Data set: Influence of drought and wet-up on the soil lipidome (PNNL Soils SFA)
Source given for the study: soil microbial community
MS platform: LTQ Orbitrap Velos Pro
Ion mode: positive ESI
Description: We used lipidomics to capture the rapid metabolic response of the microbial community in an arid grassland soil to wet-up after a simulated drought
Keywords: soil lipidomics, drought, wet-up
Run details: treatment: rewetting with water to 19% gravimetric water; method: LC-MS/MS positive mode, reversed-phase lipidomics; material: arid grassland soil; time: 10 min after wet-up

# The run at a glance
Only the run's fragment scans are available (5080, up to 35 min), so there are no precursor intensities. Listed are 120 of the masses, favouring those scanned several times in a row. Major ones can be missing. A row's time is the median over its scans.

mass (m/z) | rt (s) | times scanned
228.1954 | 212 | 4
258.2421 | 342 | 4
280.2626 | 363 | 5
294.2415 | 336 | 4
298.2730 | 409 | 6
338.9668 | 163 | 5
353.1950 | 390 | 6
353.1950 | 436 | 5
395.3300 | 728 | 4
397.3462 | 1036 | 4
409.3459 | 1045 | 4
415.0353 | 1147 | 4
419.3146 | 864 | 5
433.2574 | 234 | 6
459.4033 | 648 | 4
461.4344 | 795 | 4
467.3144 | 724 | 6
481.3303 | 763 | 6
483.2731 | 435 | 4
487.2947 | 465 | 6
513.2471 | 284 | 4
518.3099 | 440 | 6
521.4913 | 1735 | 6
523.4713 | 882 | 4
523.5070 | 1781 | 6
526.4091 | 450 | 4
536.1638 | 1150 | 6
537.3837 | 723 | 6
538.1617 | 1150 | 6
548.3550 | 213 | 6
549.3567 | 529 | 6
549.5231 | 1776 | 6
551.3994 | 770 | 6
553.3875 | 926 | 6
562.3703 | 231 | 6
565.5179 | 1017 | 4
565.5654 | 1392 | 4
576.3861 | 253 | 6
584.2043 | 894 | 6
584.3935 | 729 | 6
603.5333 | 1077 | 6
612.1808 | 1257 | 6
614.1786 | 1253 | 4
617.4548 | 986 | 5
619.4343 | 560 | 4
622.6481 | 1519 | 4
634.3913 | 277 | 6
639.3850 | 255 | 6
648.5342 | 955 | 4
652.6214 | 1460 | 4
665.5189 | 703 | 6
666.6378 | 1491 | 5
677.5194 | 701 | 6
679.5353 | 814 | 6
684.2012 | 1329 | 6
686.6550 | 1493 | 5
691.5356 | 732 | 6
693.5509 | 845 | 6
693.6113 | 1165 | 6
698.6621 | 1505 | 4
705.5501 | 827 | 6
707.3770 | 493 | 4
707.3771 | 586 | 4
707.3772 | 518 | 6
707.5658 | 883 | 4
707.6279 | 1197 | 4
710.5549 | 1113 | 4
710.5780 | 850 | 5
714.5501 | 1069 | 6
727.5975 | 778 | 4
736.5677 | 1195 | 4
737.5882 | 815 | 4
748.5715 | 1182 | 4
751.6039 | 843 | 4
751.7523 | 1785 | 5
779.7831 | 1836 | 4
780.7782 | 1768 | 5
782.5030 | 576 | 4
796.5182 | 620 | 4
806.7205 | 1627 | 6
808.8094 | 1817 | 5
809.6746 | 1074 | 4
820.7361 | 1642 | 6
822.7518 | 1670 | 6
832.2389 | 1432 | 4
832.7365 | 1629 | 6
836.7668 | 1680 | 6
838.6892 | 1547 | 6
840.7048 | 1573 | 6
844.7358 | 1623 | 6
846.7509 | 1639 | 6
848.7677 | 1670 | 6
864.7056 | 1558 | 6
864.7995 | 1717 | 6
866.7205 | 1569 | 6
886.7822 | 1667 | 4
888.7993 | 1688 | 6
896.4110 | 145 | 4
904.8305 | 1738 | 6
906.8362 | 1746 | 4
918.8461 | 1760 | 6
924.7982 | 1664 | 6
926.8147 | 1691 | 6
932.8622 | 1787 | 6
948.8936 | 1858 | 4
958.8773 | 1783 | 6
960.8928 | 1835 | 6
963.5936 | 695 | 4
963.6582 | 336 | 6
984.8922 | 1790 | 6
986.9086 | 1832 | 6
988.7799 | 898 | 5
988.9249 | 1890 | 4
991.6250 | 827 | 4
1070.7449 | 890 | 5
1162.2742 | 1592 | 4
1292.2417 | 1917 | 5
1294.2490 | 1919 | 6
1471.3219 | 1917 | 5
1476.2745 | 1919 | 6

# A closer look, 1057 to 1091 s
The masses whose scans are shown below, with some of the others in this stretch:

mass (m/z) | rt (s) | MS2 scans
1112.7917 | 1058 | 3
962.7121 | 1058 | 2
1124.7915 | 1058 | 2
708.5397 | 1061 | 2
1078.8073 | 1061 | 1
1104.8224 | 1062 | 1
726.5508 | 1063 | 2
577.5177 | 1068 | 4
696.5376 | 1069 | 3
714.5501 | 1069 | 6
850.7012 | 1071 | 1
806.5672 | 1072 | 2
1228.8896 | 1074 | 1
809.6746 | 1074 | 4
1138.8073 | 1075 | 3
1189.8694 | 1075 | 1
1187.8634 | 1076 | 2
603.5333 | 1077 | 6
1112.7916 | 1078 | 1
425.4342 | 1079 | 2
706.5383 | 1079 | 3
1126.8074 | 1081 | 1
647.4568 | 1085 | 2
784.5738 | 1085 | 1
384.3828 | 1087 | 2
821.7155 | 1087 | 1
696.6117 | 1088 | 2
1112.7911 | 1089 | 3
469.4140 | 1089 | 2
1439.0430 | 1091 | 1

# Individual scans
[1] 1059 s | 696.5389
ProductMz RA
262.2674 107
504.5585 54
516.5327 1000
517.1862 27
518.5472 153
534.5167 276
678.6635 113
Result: Reads as inorganic or metal-containing ion.

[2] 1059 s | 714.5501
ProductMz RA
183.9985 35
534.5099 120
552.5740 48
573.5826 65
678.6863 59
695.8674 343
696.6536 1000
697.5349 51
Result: Ion formula probably C40H76NO9+. Another ion of the same compound would help confirm this. Some main peaks are unassigned, so the spectrum may be mixed.

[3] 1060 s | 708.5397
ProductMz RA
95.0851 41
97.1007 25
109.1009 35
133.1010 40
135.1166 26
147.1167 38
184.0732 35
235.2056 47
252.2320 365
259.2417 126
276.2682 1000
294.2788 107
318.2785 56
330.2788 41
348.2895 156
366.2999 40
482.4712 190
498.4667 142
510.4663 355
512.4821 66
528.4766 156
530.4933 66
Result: Tentatively the lipid HexCer 35:4;O2 (C41H73NO8, [M+H]+).
Fragment ions: 95.0851 C7H11+ | 133.1010 C10H13+ | 235.2056 C16H27O+ | 252.2320 C16H30NO+ | 259.2417 C19H31+ | 276.2682 C19H34N+ | 294.2788 C19H36NO+ | 318.2785 C21H36NO+ | 330.2788 C22H36NO+ | 348.2895 C22H38NO2+ | 482.4712 C34H60N+ | 498.4667 C34H60NO+ | 510.4663 C35H60NO+ | 512.4821 C35H62NO+ | 528.4766 C35H62NO2+ | 530.4933 C35H64NO2+

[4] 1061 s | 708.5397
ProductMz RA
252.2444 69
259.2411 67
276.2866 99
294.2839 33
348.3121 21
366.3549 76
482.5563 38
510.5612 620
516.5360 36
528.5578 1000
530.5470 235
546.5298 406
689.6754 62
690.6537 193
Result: Composition C41H74NO8+; not identified further. This scan alone may not settle the call.

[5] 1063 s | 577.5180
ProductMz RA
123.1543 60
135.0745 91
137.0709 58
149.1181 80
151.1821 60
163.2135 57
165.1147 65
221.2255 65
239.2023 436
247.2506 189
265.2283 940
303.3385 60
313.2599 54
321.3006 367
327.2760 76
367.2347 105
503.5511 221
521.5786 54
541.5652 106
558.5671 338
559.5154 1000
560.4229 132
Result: Composition C37H69O4+; not identified further. This scan alone may not settle the call.

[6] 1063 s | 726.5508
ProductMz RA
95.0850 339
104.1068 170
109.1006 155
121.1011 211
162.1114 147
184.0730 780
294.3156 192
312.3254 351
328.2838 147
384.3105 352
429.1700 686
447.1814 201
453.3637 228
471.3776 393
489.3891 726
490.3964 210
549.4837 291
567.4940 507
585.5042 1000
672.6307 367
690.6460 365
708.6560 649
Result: By mass alone: 121.1011 C9H13+, 109.1006 C8H13+, 104.1068 C5H14NO+, 95.0850 C7H11+. Possible markers: 104.1068 (choline). Formula: undetermined. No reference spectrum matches.

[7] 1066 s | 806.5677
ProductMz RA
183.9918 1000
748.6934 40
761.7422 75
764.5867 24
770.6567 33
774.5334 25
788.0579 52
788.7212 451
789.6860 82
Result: Ion formula probably C46H81NO8P+. This scan alone may not settle the call.
Fragment ions: 183.9918 C7H5O4P+•

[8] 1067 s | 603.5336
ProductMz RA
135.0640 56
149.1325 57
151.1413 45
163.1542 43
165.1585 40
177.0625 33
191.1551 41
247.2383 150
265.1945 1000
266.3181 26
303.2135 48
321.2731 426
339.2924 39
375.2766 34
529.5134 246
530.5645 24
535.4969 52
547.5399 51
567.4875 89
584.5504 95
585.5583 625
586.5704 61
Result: Ion formula probably C39H71O4+.

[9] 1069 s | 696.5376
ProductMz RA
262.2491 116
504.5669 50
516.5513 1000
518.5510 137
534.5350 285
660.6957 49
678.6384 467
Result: Reads as inorganic or metal-containing ion.

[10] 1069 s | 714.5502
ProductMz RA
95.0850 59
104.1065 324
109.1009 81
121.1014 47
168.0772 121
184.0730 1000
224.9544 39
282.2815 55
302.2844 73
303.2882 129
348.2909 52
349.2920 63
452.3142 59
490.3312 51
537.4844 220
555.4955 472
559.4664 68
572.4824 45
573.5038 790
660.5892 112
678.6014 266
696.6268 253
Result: By mass alone: 109.1009 C8H13+, 104.1065 C5H14NO+, 95.0850 C7H11+. Possible markers: 104.1065 (choline). Formula: undetermined. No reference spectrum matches.

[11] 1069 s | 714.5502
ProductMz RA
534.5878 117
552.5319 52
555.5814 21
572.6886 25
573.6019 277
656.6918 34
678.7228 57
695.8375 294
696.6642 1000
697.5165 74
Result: Ion formula probably C40H76NO9+. This scan alone may not settle the call. Some main peaks are unassigned, so the spectrum may be mixed.

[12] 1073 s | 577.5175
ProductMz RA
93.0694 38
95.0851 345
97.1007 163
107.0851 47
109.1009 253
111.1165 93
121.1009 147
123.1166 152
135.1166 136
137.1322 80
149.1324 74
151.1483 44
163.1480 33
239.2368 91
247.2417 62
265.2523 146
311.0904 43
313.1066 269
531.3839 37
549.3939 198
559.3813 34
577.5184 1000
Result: C37H69O4+; most likely C37H70O5 as [M+H-H2O]+. No structure assigned. Class: Glycerolipids.
Fragment ions: 93.0694 C7H9+ | 95.0851 C7H11+ | 97.1007 C7H13+ | 107.0851 C8H11+ | 109.1009 C8H13+ | 111.1165 C8H15+ | 121.1009 C9H13+ | 123.1166 C9H15+ | 135.1166 C10H15+ | 137.1322 C10H17+ | 149.1324 C11H17+ | 151.1483 C11H19+ | 163.1480 C12H19+ | 239.2368 C16H31O+ | 247.2417 C18H31+ | 265.2523 C18H33O+ | 577.5184 C37H69O4+ precursor

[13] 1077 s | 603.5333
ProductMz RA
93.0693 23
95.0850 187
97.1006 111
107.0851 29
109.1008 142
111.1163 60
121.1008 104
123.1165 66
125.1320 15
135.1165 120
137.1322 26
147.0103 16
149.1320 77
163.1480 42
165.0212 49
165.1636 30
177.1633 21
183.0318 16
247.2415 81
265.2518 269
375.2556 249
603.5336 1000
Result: Ion formula probably C39H71O4+.
Fragment ions: 93.0693 C7H9+ | 95.0850 C7H11+ | 97.1006 C7H13+ | 107.0851 C8H11+ | 109.1008 C8H13+ | 111.1163 C8H15+ | 121.1008 C9H13+ | 123.1165 C9H15+ | 125.1320 C9H17+ | 135.1165 C10H15+ | 137.1322 C10H17+ | 149.1320 C11H17+ | 163.1480 C12H19+ | 165.1636 C12H21+ | 177.1633 C13H21+ | 247.2415 C18H31+ | 265.2518 C18H33O+ | 603.5336 C39H71O4+ precursor

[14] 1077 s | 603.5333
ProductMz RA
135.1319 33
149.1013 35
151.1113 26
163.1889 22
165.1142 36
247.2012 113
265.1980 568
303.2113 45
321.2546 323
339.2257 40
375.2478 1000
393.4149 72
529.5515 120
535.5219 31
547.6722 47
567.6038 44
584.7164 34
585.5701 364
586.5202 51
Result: Ion formula probably C39H71O4+. Some main peaks are unassigned, so the spectrum may be mixed.

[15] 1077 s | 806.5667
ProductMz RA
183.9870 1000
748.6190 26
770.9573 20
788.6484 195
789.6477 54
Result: Ion formula probably C46H81NO8P+.

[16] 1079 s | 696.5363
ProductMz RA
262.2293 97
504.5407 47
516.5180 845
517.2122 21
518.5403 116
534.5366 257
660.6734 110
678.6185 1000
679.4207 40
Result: Reads as inorganic or metal-containing ion.

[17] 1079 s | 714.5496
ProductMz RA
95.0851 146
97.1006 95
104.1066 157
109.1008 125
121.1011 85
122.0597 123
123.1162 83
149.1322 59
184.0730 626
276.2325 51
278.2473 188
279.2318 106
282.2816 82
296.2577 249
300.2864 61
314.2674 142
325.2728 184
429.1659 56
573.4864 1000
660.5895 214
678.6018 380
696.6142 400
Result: By mass alone: 149.1322 C11H17+, 123.1162 C9H15+, 122.0597 C7H8NO+, 121.1011 C9H13+, 109.1008 C8H13+, 104.1066 C5H14NO+, 97.1006 C7H13+, 95.0851 C7H11+. Possible markers: 104.1066 (choline). Formula: undetermined. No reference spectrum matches.

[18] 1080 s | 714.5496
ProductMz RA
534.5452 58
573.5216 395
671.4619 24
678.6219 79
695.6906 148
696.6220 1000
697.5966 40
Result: Ion formula probably C40H76NO9+. This scan alone may not settle the call. Some main peaks are unassigned, so the spectrum may be mixed.

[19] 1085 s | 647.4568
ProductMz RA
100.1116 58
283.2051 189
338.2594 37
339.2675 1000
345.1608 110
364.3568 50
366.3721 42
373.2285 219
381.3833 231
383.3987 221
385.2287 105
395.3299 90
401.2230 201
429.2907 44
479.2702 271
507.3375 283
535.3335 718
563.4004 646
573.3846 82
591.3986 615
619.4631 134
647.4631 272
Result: Ion formula probably C42H64O3P+. Class: Benzene and substituted derivatives.
Fragment ions: 345.1608 C20H26O3P+ | 401.2230 C24H34O3P+ | 479.2702 C30H40O3P+ | 535.3335 C34H48O3P+ | 647.4631 C42H64O3P+ precursor
Ranked candidates for C42H63O3P [M+H]+: Irgafos 168, CC(C)(C)c1ccc(OP(Oc2ccc(C(C)(C)C)cc2C(C)(C)C)Oc2ccc(C(C)(C)C)cc2C(C)(C)C)c(C(C)(C)C)c1 0.24 | tris(3,5-ditert-butylphenyl) phosphite, CC(C)(C)c1cc(OP(Oc2cc(C(C)(C)C)cc(C(C)(C)C)c2)Oc2cc(C(C)(C)C)cc(C(C)(C)C)c2)cc(C(C)(C)C)c1 0.04 | none of these 0.72

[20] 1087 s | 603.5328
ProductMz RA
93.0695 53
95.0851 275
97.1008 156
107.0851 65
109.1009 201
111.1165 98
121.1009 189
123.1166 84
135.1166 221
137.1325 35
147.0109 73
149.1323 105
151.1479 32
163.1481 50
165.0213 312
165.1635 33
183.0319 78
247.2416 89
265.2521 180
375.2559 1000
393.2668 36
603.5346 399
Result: Ion formula probably C39H71O4+.
Fragment ions: 93.0695 C7H9+ | 95.0851 C7H11+ | 97.1008 C7H13+ | 107.0851 C8H11+ | 109.1009 C8H13+ | 111.1165 C8H15+ | 121.1009 C9H13+ | 123.1166 C9H15+ | 135.1166 C10H15+ | 149.1323 C11H17+ | 163.1481 C12H19+ | 247.2416 C18H31+ | 265.2521 C18H33O+ | 603.5346 C39H71O4+ precursor

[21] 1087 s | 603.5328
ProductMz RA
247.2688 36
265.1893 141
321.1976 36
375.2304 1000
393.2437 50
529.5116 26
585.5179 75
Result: Composition C39H71O4+; not identified further. This scan alone may not settle the call. Some main peaks are unassigned, so the spectrum may be mixed.

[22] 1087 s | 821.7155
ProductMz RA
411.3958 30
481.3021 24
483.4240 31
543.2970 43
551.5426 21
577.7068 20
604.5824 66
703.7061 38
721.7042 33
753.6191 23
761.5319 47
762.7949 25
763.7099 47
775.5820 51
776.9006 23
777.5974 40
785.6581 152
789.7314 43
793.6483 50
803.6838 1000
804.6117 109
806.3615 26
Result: Ion formula probably C58H93O2+. Another ion of the same compound would help confirm this. Some main peaks are unassigned, so the spectrum may be mixed.

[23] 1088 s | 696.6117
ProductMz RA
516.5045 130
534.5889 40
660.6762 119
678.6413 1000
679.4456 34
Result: Reads as inorganic or metal-containing ion.

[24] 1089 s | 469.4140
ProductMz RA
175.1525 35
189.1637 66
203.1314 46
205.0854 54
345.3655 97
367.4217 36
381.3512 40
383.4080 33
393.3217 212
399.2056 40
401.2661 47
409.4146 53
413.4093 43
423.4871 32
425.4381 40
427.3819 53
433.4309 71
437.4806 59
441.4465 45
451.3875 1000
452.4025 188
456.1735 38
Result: Composition C31H53N2O+; not identified further. This scan alone may not settle the call. Some main peaks are unassigned, so the spectrum may be mixed.

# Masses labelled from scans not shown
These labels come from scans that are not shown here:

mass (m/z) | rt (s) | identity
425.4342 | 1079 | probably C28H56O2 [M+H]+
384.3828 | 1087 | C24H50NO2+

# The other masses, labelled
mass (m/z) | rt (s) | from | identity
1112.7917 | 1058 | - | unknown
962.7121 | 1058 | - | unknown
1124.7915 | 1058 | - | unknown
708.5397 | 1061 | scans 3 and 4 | tentatively HexCer 35:4;O2, C41H73NO8 [M+H]+
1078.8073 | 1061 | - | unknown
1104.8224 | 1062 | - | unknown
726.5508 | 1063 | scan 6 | unknown
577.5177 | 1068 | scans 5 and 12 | probably C37H70O5 [M+H-H2O]+
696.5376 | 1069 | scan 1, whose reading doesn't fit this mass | unknown
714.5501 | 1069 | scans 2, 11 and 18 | tentatively C40H76NO9+ (the spectrum may be mixed)
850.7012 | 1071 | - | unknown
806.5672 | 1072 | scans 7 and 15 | tentatively C46H81NO8P+
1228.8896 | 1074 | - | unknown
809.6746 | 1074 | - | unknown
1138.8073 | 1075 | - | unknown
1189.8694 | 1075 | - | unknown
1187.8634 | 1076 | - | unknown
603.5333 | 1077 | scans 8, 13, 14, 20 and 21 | tentatively C39H71O4+
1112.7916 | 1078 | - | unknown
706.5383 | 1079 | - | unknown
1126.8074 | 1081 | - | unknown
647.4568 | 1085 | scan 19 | tentatively C42H64O3P+
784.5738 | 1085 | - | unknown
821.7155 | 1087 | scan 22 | tentatively C58H93O2+ (the spectrum may be mixed)
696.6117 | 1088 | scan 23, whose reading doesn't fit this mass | unknown
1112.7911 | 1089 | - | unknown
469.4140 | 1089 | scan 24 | probably C31H53N2O+ (the spectrum may be mixed)
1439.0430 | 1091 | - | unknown